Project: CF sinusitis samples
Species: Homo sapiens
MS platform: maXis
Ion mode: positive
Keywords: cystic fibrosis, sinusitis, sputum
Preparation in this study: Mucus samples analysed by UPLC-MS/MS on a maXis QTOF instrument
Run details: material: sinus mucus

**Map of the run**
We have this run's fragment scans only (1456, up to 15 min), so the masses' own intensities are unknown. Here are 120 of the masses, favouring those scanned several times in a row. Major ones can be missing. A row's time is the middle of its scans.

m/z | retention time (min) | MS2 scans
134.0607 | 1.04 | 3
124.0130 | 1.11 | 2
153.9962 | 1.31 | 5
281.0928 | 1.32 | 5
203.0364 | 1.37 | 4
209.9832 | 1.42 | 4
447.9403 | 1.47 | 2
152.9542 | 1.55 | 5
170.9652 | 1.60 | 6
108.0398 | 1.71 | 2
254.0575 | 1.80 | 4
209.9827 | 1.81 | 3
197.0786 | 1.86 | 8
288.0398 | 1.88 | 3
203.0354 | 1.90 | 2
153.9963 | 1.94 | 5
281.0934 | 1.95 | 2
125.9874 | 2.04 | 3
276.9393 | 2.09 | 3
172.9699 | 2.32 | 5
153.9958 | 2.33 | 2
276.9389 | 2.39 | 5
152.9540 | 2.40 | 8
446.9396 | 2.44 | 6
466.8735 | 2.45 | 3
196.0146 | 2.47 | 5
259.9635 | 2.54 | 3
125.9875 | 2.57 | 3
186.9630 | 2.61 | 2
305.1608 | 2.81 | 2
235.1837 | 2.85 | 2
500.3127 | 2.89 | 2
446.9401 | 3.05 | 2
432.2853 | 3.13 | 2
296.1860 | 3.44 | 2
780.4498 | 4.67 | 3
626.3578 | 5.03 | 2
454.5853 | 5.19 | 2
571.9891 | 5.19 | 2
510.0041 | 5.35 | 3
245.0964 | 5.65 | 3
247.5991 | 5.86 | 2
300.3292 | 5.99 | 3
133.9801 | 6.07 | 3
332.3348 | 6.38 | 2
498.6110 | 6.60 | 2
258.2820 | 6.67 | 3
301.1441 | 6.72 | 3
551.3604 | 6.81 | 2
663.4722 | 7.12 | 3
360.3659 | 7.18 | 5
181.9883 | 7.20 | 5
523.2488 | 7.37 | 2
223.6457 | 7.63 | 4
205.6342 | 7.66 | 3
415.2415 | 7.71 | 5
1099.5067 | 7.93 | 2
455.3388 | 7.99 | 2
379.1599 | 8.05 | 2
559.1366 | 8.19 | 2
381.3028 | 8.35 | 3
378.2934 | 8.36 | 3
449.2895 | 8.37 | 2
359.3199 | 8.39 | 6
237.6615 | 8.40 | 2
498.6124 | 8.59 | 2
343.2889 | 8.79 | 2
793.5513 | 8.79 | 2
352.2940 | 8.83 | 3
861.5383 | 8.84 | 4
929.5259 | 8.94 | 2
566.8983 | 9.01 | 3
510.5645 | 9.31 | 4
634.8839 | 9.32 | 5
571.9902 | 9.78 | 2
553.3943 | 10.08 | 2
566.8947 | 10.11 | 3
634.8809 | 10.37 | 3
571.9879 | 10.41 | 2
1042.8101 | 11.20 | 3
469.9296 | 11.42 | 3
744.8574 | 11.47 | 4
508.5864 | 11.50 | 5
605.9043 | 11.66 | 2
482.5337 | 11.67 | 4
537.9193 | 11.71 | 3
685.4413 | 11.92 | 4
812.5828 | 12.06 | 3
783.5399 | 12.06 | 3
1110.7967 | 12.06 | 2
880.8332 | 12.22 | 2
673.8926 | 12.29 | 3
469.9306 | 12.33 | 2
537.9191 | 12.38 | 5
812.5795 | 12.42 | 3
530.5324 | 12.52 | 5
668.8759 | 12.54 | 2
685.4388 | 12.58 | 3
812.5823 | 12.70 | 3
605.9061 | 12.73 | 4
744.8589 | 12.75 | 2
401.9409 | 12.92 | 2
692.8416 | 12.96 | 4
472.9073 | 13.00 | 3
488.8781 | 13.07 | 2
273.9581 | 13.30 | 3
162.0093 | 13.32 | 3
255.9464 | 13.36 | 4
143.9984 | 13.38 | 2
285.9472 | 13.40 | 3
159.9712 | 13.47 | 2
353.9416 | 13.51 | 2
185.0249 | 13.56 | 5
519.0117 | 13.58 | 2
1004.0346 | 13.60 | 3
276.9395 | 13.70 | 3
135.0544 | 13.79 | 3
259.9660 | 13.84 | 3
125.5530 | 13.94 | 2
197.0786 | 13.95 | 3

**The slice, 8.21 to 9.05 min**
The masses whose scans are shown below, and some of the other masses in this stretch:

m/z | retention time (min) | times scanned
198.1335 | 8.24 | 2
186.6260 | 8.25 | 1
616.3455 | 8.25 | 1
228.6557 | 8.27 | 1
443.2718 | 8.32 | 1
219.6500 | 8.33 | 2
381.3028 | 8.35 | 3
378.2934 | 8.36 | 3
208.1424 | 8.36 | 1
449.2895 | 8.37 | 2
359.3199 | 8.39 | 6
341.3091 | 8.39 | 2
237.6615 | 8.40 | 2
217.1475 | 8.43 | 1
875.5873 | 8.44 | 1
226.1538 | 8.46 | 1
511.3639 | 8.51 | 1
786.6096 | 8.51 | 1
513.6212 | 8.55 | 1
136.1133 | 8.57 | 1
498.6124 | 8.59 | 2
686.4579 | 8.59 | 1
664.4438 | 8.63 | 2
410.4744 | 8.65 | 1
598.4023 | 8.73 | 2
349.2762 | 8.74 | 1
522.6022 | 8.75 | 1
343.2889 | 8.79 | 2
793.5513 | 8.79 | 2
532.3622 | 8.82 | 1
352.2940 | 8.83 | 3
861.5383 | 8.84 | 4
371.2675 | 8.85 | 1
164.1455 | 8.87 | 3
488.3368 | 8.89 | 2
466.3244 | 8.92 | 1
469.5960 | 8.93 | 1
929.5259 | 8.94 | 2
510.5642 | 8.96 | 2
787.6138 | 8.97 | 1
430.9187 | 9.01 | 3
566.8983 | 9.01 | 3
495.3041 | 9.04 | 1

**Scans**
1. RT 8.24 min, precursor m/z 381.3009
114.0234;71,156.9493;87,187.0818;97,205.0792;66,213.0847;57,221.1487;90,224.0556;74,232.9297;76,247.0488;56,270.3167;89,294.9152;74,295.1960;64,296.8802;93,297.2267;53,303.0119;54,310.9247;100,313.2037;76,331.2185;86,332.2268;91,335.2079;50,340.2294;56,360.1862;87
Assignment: Tentative composition C21H42NaO4+. This ion alone may not settle the call. Some main peaks are unassigned, so the spectrum may be mixed.

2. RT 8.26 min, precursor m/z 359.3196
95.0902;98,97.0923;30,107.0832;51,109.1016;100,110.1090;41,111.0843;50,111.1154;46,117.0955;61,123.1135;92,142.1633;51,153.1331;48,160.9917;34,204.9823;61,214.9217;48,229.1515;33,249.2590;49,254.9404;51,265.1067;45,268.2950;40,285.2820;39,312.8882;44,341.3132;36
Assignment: Composition C21H43O4+; not identified further. This scan alone may not settle the call. Some main peaks are unassigned, so the spectrum may be mixed.

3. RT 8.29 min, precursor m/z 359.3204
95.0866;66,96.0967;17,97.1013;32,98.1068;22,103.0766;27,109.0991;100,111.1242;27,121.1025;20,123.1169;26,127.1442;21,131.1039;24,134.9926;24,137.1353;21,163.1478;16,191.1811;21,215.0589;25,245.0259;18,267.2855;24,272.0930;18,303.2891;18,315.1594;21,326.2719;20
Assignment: Composition C21H43O4+; not identified further. This scan alone may not settle the call. Some main peaks are unassigned, so the spectrum may be mixed.

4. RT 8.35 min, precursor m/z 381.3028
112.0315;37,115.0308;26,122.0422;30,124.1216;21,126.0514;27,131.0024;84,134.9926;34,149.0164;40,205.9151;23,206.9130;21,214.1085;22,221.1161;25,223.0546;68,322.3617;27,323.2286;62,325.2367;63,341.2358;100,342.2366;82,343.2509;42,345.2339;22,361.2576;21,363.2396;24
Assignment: Tentative composition C21H42NaO4+. This ion alone may not settle the call. Some main peaks are unassigned, so the spectrum may be mixed.

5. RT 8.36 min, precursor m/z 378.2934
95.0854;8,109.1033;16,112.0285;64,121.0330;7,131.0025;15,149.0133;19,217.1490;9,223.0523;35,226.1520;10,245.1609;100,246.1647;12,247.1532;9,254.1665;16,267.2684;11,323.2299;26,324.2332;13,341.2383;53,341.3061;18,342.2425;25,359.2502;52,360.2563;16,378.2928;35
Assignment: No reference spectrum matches. Formula: undetermined.

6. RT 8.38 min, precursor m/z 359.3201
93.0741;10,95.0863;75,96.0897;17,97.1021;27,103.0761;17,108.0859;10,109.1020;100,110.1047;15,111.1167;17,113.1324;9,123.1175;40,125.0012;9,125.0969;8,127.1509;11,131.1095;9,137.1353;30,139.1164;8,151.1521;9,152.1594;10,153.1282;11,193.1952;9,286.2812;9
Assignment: Tentative composition C21H43O4+. Confidence 0.78.
Peaks:
m/z 95.0863 C7H11+
m/z 97.1021 C7H13+
m/z 103.0761 C5H11O2+
m/z 109.1020 C8H13+
m/z 111.1167 C8H15+
m/z 113.1324 C8H17+
m/z 123.1175 C9H15+
m/z 125.0969 C8H13O+
m/z 153.1282 C10H17O+
m/z 193.1952 C14H25+

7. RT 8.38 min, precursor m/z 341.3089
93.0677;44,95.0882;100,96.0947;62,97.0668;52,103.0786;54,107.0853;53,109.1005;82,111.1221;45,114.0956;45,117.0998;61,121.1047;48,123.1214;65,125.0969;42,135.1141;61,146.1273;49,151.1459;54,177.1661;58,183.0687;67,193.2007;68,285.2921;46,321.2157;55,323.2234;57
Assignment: Composition C21H41O3+; not identified further. This scan alone may not settle the call. Some main peaks are unassigned, so the spectrum may be mixed.

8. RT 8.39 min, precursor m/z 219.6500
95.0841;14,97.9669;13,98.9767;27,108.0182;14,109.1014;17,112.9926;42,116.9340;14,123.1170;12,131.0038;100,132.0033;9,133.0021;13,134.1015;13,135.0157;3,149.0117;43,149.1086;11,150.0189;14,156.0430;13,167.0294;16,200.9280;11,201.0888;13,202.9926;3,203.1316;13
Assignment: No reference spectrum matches. Formula: undetermined.

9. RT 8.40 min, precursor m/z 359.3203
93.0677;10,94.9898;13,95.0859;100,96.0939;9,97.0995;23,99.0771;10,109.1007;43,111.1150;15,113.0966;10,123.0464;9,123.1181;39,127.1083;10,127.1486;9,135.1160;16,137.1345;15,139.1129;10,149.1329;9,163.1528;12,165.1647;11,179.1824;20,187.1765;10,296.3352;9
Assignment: Composition C21H43O4+; not identified further. This scan alone may not settle the call.

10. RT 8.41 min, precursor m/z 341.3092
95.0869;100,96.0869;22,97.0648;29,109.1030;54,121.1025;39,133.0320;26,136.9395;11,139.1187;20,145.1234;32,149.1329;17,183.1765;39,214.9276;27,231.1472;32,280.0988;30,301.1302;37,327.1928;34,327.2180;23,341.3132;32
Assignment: Composition C21H41O3+; not identified further. This scan alone may not settle the call. Some main peaks are unassigned, so the spectrum may be mixed.

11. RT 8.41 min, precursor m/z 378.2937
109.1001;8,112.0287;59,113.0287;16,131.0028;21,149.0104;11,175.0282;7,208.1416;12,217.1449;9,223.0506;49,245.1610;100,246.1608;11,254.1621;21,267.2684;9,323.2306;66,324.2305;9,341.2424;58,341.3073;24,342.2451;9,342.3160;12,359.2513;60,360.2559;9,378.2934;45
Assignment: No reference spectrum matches. Formula: undetermined. Losses from the precursor: HCl to 342.3160.

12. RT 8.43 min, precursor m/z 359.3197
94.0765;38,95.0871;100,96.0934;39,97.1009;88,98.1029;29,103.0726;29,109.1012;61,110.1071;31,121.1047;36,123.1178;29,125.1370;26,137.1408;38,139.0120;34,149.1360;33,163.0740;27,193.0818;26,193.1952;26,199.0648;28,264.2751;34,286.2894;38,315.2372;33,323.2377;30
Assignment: Composition C21H43O4+; not identified further. This scan alone may not settle the call. Some main peaks are unassigned, so the spectrum may be mixed.

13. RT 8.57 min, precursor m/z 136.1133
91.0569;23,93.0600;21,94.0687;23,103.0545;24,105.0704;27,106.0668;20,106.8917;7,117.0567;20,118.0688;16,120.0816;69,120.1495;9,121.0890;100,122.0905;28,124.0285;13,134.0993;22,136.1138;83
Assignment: Tentative composition C9H14N+. This spectrum alone may not be enough to confirm it.

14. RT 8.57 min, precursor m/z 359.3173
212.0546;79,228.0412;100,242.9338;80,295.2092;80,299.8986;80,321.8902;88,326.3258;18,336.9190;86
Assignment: Tentative composition C21H43O4+. This scan alone may not settle the call. Some main peaks are unassigned, so the spectrum may be mixed.

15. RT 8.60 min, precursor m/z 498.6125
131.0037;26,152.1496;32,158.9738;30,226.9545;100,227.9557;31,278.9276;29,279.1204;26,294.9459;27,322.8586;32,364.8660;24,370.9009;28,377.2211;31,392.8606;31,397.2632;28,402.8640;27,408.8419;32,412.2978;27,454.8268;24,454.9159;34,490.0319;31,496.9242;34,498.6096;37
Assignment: Reads as inorganic or metal-containing ion. Confidence 0.65.

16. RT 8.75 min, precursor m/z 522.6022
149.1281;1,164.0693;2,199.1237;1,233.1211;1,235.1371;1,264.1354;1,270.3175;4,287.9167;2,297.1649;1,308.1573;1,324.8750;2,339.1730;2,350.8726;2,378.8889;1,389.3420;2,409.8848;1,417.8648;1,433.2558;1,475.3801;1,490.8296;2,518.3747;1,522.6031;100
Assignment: Tentative composition C36H76N+.

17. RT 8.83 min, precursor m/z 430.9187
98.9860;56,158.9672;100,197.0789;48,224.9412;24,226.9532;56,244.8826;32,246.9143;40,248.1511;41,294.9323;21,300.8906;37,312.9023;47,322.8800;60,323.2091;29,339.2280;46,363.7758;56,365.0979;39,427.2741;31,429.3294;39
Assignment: Reads as inorganic or metal-containing ion. Confidence 0.65.

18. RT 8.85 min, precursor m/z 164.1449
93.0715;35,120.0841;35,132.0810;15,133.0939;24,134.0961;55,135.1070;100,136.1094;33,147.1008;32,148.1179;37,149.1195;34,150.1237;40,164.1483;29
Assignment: Composition C11H18N+; not identified further. This scan alone may not settle the call. Some main peaks are unassigned, so the spectrum may be mixed.

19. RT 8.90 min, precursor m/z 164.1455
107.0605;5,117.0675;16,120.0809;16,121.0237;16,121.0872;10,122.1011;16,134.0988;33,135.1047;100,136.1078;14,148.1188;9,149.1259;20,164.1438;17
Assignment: Likely formula C11H17N ([M+H]+, ion C11H18N+). This scan alone may not settle the call. Confidence 0.82.
Peaks:
m/z 120.0809 C8H10N+ loss of C3H8
m/z 135.1047 C9H13N+•
m/z 164.1438 C11H18N+ (precursor)

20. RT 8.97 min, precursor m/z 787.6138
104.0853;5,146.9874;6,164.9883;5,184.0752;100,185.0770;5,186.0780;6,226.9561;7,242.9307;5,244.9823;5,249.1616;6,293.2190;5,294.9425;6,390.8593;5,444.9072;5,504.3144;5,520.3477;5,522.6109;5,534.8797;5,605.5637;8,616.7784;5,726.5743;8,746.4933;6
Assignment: Tentative composition C44H85NO8P+. The selected precursor is its M+1 isotope peak. Confidence 0.62.

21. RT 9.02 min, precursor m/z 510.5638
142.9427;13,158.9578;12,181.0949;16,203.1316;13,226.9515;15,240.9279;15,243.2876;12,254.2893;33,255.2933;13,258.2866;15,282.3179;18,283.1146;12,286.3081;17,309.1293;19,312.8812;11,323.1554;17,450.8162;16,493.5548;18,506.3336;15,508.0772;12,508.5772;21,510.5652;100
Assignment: Tentative composition C34H72NO+. This scan alone may not settle the call. Some main peaks are unassigned, so the spectrum may be mixed.

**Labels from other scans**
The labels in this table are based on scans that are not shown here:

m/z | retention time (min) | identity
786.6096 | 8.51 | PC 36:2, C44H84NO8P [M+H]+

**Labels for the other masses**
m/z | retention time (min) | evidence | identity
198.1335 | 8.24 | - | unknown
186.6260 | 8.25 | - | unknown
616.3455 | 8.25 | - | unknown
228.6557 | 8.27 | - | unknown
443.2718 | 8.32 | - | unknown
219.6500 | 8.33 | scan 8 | unknown
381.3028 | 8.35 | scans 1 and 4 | tentatively C21H42NaO4+ (the spectrum may be mixed)
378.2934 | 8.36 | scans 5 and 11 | unknown
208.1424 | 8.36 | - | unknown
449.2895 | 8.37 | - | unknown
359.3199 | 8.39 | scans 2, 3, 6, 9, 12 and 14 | probably C21H43O4+ (the spectrum may be mixed)
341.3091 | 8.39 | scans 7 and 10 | probably C21H41O3+ (the spectrum may be mixed)
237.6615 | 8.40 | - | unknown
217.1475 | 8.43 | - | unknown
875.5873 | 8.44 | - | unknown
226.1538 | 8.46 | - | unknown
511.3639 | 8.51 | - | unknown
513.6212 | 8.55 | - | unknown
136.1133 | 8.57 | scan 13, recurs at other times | tentatively C9H14N+ (perhaps background, or a peak's tail)
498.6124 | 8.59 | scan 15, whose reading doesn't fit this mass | unknown
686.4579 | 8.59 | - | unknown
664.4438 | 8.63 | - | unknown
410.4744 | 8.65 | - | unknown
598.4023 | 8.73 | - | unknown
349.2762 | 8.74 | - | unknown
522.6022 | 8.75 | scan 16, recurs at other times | tentatively C36H76N+ (perhaps background, or a peak's tail)
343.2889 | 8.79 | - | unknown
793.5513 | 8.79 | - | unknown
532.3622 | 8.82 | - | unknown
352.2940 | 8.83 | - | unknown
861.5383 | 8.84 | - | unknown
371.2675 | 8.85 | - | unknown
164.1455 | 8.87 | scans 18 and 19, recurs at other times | probably C11H17N [M+H]+ (perhaps background, or a peak's tail)
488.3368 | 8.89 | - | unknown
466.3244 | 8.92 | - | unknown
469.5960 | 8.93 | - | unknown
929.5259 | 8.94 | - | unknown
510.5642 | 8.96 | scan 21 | tentatively C34H72NO+ (the spectrum may be mixed)
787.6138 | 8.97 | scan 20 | perhaps an isotope peak of C44H85NO8P+
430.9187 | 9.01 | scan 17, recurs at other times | probably an inorganic or metal-containing ion (perhaps background, or a peak's tail)
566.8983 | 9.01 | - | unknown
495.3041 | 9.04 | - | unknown